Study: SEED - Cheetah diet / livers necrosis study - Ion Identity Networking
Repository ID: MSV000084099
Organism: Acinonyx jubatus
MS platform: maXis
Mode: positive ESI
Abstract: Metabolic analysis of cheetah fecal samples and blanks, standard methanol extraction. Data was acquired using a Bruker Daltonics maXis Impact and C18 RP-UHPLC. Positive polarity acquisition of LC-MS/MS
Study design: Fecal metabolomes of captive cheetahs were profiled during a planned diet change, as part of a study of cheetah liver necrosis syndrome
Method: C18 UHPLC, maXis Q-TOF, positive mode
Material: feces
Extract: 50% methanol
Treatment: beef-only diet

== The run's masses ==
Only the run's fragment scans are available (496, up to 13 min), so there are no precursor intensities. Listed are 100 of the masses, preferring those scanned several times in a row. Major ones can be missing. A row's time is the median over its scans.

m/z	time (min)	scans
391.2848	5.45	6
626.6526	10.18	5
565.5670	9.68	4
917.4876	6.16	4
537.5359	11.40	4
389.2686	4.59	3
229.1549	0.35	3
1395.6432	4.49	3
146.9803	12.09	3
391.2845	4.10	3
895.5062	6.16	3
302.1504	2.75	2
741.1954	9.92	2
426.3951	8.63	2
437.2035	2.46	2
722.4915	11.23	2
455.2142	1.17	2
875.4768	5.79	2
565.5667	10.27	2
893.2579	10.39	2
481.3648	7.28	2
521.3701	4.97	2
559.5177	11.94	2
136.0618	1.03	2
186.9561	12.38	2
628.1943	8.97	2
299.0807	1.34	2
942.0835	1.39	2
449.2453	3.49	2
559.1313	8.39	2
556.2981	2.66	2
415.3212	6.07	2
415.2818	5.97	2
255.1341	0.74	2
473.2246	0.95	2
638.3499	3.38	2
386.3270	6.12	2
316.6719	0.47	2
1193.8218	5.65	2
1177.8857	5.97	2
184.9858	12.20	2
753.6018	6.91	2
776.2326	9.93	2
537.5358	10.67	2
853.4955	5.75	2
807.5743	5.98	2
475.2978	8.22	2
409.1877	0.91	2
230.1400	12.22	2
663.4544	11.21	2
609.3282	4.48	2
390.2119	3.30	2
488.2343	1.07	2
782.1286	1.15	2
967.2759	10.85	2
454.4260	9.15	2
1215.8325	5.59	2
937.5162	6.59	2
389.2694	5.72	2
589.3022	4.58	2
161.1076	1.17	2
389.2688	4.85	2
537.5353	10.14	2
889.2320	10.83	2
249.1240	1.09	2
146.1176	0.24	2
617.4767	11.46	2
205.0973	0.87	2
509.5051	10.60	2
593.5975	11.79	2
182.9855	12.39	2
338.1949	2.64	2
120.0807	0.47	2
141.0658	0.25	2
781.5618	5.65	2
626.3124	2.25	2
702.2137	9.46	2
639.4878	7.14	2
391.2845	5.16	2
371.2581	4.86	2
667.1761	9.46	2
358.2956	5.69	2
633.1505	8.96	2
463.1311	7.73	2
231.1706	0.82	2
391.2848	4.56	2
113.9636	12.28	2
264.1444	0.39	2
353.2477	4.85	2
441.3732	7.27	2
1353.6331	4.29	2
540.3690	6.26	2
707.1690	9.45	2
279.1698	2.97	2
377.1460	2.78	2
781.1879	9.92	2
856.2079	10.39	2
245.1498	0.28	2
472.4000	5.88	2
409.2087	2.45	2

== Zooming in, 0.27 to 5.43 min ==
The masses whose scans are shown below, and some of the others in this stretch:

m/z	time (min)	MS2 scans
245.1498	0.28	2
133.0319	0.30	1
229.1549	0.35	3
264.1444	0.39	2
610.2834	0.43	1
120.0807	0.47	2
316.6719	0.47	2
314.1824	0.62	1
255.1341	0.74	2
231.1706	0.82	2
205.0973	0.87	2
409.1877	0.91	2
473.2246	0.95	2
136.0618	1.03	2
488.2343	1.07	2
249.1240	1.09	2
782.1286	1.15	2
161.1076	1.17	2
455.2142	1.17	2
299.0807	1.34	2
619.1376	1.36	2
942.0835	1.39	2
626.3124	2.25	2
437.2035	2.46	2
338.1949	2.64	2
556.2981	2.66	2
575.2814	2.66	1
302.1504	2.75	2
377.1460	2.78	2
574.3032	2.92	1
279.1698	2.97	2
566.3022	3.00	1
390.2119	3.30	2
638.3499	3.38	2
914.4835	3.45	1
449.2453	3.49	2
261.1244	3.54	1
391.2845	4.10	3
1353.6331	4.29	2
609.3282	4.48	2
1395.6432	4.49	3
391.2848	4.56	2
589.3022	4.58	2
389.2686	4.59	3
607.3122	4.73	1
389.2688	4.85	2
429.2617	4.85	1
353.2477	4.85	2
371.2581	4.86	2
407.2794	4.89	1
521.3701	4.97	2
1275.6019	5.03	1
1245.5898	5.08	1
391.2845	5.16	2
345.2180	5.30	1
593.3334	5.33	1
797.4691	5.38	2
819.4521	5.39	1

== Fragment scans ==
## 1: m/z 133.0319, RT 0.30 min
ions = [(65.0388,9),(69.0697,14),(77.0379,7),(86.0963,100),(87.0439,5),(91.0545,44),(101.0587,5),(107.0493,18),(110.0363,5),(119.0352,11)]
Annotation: Low-mass fragments fit 87.0439 C4H7O2+, 69.0697 C5H9+.

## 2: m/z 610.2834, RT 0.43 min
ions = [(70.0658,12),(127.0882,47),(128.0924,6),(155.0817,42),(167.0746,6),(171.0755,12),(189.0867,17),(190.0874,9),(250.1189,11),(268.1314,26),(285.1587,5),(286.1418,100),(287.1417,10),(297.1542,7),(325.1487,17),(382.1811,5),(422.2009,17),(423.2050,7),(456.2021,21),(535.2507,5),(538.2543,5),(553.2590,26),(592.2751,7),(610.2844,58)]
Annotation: [M+H]+ of C26H39N7O10; a weak lead is NCC(=O)N1CCCC1C(=O)N1CC(O)CC1C(=O)NCC(=O)N1CCCC1C(=O)N1CC(O)CC1C(=O)NCC(=O)O or something close to it.
Fragment ions: 610.2844 C26H40N7O10+ (precursor) | 535.2507 C24H35N6O8+ (C2H5NO2 lost) | 325.1487 C13H25O9+ | 297.1542 C12H25O8+ | 287.1417 C19H17N3+• | 286.1418 C13H16N7O+ | 268.1314 C13H14N7+ | 250.1189 C12H16N3O3+ | 189.0867 C7H13N2O4+ | 171.0755 C5H9N5O2+• | 155.0817 C7H11N2O2+ | 70.0658 C4H8N+

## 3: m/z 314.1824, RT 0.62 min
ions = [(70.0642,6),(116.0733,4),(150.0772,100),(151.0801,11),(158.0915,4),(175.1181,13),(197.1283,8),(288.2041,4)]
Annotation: Candidate ion formulas, none certain: C13H24N5O4+ 0.11. Low-mass fragments fit 150.0772 C6H8N5+.

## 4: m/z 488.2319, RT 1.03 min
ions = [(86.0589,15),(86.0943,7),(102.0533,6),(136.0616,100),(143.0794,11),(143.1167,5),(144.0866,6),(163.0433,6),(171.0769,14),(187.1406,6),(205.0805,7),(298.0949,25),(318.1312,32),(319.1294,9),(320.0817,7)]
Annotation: Low-mass fragments fit 171.0769 C7H11N2O3+, 136.0616 C5H6N5+. Commonly read as 136.0616 (protonated adenine), though other structures fit.

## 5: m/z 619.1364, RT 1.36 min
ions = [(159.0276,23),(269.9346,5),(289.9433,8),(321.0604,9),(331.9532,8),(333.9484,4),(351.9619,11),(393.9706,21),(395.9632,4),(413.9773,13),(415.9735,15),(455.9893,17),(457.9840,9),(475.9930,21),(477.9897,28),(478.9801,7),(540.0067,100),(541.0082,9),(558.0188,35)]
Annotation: Best ion formula, uncertain: C22H28N8NaO8S2+. Much of the strong signal is not assigned to this ion.

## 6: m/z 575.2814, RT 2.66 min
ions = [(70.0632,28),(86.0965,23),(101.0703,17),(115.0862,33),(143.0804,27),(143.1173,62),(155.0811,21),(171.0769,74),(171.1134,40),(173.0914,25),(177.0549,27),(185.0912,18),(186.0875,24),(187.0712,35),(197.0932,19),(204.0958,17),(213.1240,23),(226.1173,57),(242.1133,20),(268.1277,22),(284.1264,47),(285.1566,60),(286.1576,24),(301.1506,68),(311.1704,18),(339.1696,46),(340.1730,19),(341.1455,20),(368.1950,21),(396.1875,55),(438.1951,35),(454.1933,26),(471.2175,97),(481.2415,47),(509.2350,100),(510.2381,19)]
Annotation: Low-mass fragments fit 171.1134 C8H15N2O2+, 171.0769 C7H11N2O3+, 115.0862 C5H11N2O+, 86.0965 C5H12N+. Commonly read as 86.0965 (leucine or isoleucine immonium), though other structures fit.

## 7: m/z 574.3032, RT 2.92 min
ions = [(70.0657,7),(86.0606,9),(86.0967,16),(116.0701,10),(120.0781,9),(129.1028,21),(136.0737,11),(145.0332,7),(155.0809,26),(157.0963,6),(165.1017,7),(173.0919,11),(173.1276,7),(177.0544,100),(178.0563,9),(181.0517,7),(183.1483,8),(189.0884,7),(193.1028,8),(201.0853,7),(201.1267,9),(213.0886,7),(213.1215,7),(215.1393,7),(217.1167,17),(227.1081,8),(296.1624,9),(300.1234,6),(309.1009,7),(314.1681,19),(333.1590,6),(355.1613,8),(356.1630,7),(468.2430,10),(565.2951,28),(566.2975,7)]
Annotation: Low-mass fragments fit 173.0919 C7H13N2O3+, 129.1028 C6H13N2O+, 116.0701 C5H10NO2+, 86.0967 C5H12N+, 86.0606 C4H8NO+, 70.0657 C4H8N+. Commonly read as 86.0967 (leucine or isoleucine immonium), though other structures fit.

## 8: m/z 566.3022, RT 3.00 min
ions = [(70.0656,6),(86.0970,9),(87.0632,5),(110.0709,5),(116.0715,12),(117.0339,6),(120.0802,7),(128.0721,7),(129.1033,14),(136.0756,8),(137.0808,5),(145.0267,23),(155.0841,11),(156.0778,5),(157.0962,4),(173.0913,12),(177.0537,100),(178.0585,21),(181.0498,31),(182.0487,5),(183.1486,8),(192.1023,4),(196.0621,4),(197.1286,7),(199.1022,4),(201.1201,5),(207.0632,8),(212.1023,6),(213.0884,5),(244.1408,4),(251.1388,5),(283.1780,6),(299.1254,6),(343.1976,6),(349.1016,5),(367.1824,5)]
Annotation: Low-mass fragments fit 136.0756 C8H10NO+, 86.0970 C5H12N+, 70.0656 C4H8N+.

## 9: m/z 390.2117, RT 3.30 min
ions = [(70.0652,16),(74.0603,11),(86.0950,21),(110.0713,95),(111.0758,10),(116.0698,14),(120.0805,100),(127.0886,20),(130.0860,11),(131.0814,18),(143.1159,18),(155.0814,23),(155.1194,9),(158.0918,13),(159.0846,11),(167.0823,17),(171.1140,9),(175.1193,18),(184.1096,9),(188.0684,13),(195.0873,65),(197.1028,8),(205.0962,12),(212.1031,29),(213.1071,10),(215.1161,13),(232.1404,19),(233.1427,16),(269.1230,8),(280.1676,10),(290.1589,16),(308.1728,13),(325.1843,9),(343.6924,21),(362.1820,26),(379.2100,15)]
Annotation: Low-mass fragments fit 155.0814 C7H11N2O2+, 131.0814 C5H11N2O2+, 130.0860 C6H12NO2+, 120.0805 C8H10N+, 110.0713 C5H8N3+, 74.0603 C3H8NO+, 70.0652 C4H8N+. Commonly read as 120.0805 (phenylalanine immonium), 110.0713 (histidine immonium), 70.0652 (proline immonium), though other structures fit.

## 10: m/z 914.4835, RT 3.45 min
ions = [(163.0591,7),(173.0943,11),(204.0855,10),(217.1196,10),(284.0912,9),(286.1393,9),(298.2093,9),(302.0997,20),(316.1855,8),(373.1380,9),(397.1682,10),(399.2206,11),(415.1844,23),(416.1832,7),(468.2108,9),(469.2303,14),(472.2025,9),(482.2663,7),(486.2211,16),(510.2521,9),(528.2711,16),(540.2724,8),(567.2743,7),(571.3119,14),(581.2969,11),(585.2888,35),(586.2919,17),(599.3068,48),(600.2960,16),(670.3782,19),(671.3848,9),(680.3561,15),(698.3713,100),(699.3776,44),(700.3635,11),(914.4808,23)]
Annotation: Best ion formula, uncertain: C40H68N9O15+.
Fragment ions: 914.4808 C40H68N9O15+ (precursor) | 528.2711 C28H38N3O7+ | 415.1844 C18H23N8O4+ | 399.2206 C13H31N6O8+ | 397.1682 C12H25N6O9+ | 302.0997 C12H12N7O3+ | 286.1393 C12H20N3O5+ | 284.0912 C16H14NO4+ | 217.1196 C10H13N6+ | 173.0943 C10H11N3+•

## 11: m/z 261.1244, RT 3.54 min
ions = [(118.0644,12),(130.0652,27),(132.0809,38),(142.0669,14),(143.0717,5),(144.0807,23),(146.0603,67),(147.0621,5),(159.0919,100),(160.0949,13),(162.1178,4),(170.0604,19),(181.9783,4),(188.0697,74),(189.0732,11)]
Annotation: [M+H]+ of C14H16N2O3; a weak lead is 3-(1H-indol-3-yl)-2-(propanoylamino)propanoic acid, CCC(=O)NC(Cc1c[nH]c2ccccc12)C(=O)O or something close to it. This structure is predicted, not taken from a compound database.
Fragment ions: 170.0604 C11H8NO+ (C3H9NO2 lost) | 159.0919 C10H11N2+ | 146.0603 C9H8NO+ | 144.0807 C10H10N+ | 132.0809 C9H10N+ | 130.0652 C9H8N+ | 118.0644 C8H8N+

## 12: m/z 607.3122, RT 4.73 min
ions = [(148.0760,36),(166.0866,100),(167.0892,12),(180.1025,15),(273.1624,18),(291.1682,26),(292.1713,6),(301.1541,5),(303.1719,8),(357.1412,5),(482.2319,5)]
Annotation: Likely formula C33H42N4O7 ([M+H]+, ion C33H43N4O7+).
Fragment ions: 482.2319 C31H32NO4+ | 357.1412 C14H21N4O7+ | 301.1541 C17H21N2O3+ | 180.1025 C10H14NO2+ | 166.0866 C9H12NO2+ | 148.0760 C9H10NO+

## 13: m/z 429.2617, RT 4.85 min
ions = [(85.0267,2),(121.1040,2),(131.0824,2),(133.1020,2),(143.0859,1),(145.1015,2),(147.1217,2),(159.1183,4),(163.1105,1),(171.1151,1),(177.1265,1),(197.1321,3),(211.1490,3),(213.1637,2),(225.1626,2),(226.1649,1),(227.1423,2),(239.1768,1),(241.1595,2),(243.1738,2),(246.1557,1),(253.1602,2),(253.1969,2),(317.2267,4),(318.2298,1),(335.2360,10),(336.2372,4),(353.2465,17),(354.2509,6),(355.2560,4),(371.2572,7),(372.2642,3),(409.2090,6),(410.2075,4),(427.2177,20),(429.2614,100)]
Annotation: The ion is C24H38NaO5+.

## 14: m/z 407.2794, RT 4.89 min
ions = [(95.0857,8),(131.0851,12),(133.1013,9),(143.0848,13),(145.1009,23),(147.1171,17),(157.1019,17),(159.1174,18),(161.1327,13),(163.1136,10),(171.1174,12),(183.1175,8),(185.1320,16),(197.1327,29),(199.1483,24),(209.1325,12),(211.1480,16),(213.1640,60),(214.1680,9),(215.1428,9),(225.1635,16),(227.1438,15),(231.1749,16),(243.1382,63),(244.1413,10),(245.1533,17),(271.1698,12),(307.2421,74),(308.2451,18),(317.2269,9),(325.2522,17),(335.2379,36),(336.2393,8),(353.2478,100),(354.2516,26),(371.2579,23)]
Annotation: Level 2: 3-alpha-7-beta-12-keto | C24H38O5 | [M+H]+ | C(C)(CCC(=O)O)C1CCC2C3C(O)CC4CC(O)CCC4(C)C3CC(=O)C12C.
Fragment ions: 371.2579 C24H35O3+ (2 H2O lost) | 353.2478 C24H33O2+ (3 H2O lost) | 335.2379 C24H31O+ | 325.2522 C23H33O+ | 317.2269 C24H29+ | 307.2421 C23H31+ | 245.1533 C16H21O2+ | 231.1749 C16H23O+ | 215.1428 C15H19O+ | 213.1640 C16H21+ | 211.1480 C16H19+ | 209.1325 C16H17+ | 199.1483 C15H19+ | 197.1327 C15H17+ | 185.1320 C14H17+ | 183.1175 C14H15+ | 171.1174 C13H15+ | 161.1327 C12H17+ | 159.1174 C12H15+ | 157.1019 C12H13+ | 147.1171 C11H15+ | 145.1009 C11H13+ | 143.0848 C11H11+ | 133.1013 C10H13+ | 131.0851 C10H11+

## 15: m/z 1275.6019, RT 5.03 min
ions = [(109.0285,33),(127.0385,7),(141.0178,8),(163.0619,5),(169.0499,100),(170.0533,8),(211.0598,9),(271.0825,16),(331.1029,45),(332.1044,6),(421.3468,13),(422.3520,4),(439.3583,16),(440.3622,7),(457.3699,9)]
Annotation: Likely Soyasaponin Af, CC(=O)OCC1OC(OC2C(O)COC(OC3C(O)C(C)(C)CC4C5=CCC6C7(C)CCC(OC8OC(C(=O)O)C(O)C(O)C8OC8OC(CO)C(O)C(O)C8O)C(C)(CO)C7CCC6(C)C5(C)CCC43C)C2O)C(OC(C)=O)C(OC(C)=O)C1OC(C)=O or a close isomer (C61H94O28, [M+H]+). Class: Organooxygen compounds.
Fragment ions: 439.3583 C30H47O2+ | 421.3468 C30H45O+ | 331.1029 C14H19O9+ | 211.0598 C10H11O5+ | 169.0499 C8H9O4+ | 141.0178 C6H5O4+ | 127.0385 C6H7O3+ | 109.0285 C6H5O2+

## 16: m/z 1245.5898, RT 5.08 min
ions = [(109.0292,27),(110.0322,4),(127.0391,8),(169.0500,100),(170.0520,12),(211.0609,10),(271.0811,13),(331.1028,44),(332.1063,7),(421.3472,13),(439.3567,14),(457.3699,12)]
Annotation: [M+H]+ of C60H92O27; a weak lead is Soyasaponin Ah, CC(=O)OCC1OC(OC2C(O)COC(OC3C(O)C(C)(C)CC4C5=CCC6C7(C)CCC(OC8OC(C(=O)O)C(O)C(O)C8OC8OCC(O)C(O)C8O)C(C)(CO)C7CCC6(C)C5(C)CCC43C)C2O)C(OC(C)=O)C(OC(C)=O)C1OC(C)=O or something close to it.
Fragment ions: 439.3567 C30H47O2+ | 421.3472 C30H45O+ | 331.1028 C14H19O9+ | 271.0811 C12H15O7+ | 211.0609 C10H11O5+ | 169.0500 C8H9O4+ | 127.0391 C6H7O3+ | 109.0292 C6H5O2+

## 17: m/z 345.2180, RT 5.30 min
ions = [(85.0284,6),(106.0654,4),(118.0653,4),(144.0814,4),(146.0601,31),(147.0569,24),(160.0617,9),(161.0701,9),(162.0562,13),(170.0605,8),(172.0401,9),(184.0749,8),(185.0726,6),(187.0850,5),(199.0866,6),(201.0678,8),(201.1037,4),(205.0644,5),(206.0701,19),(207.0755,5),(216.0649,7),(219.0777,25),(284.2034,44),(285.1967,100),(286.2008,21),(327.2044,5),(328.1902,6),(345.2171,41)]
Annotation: Losses from the precursor: C2H4O2 to 285.1967. Low-mass fragments fit 85.0284 C4H5O2+.

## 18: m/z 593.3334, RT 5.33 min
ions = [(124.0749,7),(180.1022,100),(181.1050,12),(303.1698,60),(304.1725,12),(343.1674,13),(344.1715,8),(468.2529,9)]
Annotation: Tentatively Urobilinogen, CCC1=C(C)C(Cc2[nH]c(Cc3[nH]c(CC4NC(=O)C(C)=C4CC)c(C)c3CCC(=O)O)c(CCC(=O)O)c2C)NC1=O (C33H44N4O6, [M+H]+).
Ranked candidates for C33H44N4O6 [M+H]+: Urobilinogen, CCC1=C(C)C(Cc2[nH]c(Cc3[nH]c(CC4NC(=O)C(C)=C4CC)c(C)c3CCC(=O)O)c(CCC(=O)O)c2C)NC1=O, p=0.65 | CCC1=C(C)C(Cc2[nH]c(Cc3[nH]c(CC4NC(=O)C(CC)=C4C)c(C)c3CCC(=O)O)c(CCC(=O)O)c2C)NC1=O, p=0.06 | none of these, p=0.29
Fragment ions: 468.2529 C31H34NO3+ | 343.1674 C22H21N3O+• | 303.1698 C17H23N2O3+ | 180.1022 C10H14NO2+ | 124.0749 C7H10NO+

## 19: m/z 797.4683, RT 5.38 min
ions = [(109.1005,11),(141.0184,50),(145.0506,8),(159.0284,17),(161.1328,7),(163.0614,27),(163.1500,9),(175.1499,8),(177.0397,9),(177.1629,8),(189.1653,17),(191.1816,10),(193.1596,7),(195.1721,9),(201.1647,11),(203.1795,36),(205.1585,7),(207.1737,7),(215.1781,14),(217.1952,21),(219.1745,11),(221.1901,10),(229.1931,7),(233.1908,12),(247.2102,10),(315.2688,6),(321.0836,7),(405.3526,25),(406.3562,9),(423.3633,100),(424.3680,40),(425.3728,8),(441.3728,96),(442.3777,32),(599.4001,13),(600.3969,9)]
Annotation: [M+H]+ of C42H68O14; a weak lead is Soyasaponin III, CC1(C)CC(O)C2(C)CCC3(C)C(=CCC4C5(C)CCC(OC6OC(C(=O)O)C(O)C(O)C6OC6OC(CO)C(O)C(O)C6O)C(C)(CO)C5CCC43C)C2C1 or something close to it.
Fragment ions: 599.4001 C29H59O12+ | 441.3728 C30H49O2+ | 423.3633 C30H47O+ | 405.3526 C30H45+ | 315.2688 C22H35O+ | 233.1908 C16H25O+ | 221.1901 C15H25O+ | 219.1745 C15H23O+ | 217.1952 C16H25+ | 207.1737 C14H23O+ | 205.1585 C14H21O+ | 203.1795 C15H23+ | 201.1647 C15H21+ | 193.1596 C13H21O+ | 177.1629 C13H21+ | 177.0397 C6H9O6+ | 161.1328 C12H17+ | 159.0284 C6H7O5+ | 141.0184 C6H5O4+ | 109.1005 C8H13+

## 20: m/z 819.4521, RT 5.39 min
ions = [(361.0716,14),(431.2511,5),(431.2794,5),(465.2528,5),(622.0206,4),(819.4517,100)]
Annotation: Comes out with scan 19, and the two masses fit one molecule, C42H68O14, as [M+H]+ there and [M+Na]+ here. The ion is then C42H68NaO14+.
Ranked candidates for C42H68O14 [M+Na]+: Soyasaponin III, CC1(C)CC(O)C2(C)CCC3(C)C(=CCC4C5(C)CCC(OC6OC(C(=O)O)C(O)C(O)C6OC6OC(CO)C(O)C(O)C6O)C(C)(CO)C5CCC43C)C2C1, p=0.42 | CC1(C)CC2C3=CCC4C5(C)CCC(OC6OC(C(=O)O)C(O)C(O)C6OC6OC(CO)C(O)C(O)C6O)C(C)(CO)C5CCC4(C)C3(C)CCC2(C)CC1O, p=0.09 | none of these, p=0.49
Fragment ions: 819.4517 C42H68NaO14+ (precursor) | 431.2794 C26H39O5+ | 361.0716 C21H13O6+

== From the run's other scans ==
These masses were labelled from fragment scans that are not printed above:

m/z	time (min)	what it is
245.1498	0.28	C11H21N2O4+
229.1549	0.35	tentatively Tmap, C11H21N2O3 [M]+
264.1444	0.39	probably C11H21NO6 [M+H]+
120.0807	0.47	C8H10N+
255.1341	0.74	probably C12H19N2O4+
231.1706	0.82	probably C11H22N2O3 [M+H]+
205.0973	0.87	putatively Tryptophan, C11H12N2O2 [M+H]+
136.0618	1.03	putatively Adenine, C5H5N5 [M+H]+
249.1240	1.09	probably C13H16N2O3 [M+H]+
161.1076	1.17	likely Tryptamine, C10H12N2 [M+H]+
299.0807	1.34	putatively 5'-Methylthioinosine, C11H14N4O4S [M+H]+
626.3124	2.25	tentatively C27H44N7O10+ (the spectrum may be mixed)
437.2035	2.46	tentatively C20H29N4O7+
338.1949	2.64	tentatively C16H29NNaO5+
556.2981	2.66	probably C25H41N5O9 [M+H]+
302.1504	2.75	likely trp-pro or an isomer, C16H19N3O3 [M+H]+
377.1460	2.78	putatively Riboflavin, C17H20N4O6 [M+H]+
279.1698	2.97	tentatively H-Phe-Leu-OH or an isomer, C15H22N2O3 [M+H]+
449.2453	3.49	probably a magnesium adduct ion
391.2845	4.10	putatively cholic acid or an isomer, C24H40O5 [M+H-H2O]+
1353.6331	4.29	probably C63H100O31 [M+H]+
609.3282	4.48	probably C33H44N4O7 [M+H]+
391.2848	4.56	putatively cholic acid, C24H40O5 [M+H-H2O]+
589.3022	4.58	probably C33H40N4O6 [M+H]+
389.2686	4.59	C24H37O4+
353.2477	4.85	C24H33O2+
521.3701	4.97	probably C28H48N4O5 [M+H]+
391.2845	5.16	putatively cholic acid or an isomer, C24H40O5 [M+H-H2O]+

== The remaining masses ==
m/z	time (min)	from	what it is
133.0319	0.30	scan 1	unknown
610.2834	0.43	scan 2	tentatively NCC(=O)N1CCCC1C(=O)N1CC(O)CC1C(=O)NCC(=O)N1CCCC1C(=O)N1CC(O)CC1C(=O)NCC(=O)O or an isomer, C26H39N7O10 [M+H]+
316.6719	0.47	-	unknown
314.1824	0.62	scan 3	unknown
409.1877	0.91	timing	probably [2M+H]+ of the molecule that gives 205.0973 (putatively Tryptophan)
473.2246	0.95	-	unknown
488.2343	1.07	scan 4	unknown
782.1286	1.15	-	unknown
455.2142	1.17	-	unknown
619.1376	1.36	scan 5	tentatively C22H28N8NaO8S2+ (the spectrum may be mixed)
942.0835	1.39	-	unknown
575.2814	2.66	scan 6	unknown
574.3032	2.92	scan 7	unknown
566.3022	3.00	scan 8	unknown
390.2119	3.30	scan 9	unknown
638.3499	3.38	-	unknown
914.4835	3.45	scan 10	tentatively C40H68N9O15+
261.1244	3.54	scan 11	tentatively 3-(1H-indol-3-yl)-2-(propanoylamino)propanoic acid or an isomer, C14H16N2O3 [M+H]+
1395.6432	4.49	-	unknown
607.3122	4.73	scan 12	probably C33H42N4O7 [M+H]+
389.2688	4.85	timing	probably [M+H-H2O]+ of the molecule that gives 407.2794 (putatively 3-alpha-7-beta-12-keto)
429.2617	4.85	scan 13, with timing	probably [M+Na]+ of the molecule that gives 407.2794 (putatively 3-alpha-7-beta-12-keto)
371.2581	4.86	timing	probably [M+H-2H2O]+ of the molecule that gives 407.2794 (putatively 3-alpha-7-beta-12-keto)
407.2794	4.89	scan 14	putatively 3-alpha-7-beta-12-keto, C24H38O5 [M+H]+
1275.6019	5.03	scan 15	likely Soyasaponin Af or an isomer, C61H94O28 [M+H]+
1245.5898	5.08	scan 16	tentatively Soyasaponin Ah or an isomer, C60H92O27 [M+H]+
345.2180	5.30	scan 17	unknown
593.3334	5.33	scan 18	tentatively Urobilinogen, C33H44N4O6 [M+H]+
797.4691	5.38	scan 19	tentatively Soyasaponin III or an isomer, C42H68O14 [M+H]+
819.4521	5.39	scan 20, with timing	probably [M+Na]+ of the molecule that gives 797.4691 (tentatively Soyasaponin III or an isomer)

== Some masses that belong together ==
- At 0.87 min, 2 masses probably come from one molecule, putatively Tryptophan (C11H12N2O2): 205.0973 [M+H]+ and 409.1877 [2M+H]+.
- At 4.89 min, 4 masses probably come from one molecule, putatively 3-alpha-7-beta-12-keto (C24H38O5): 407.2794 [M+H]+, 429.2617 [M+Na]+, 389.2688 [M+H-H2O]+ and 371.2581 [M+H-2H2O]+.
- At 5.38 min, 2 masses probably come from one molecule, tentatively Soyasaponin III or an isomer (C42H68O14): 797.4691 [M+H]+ and 819.4521 [M+Na]+.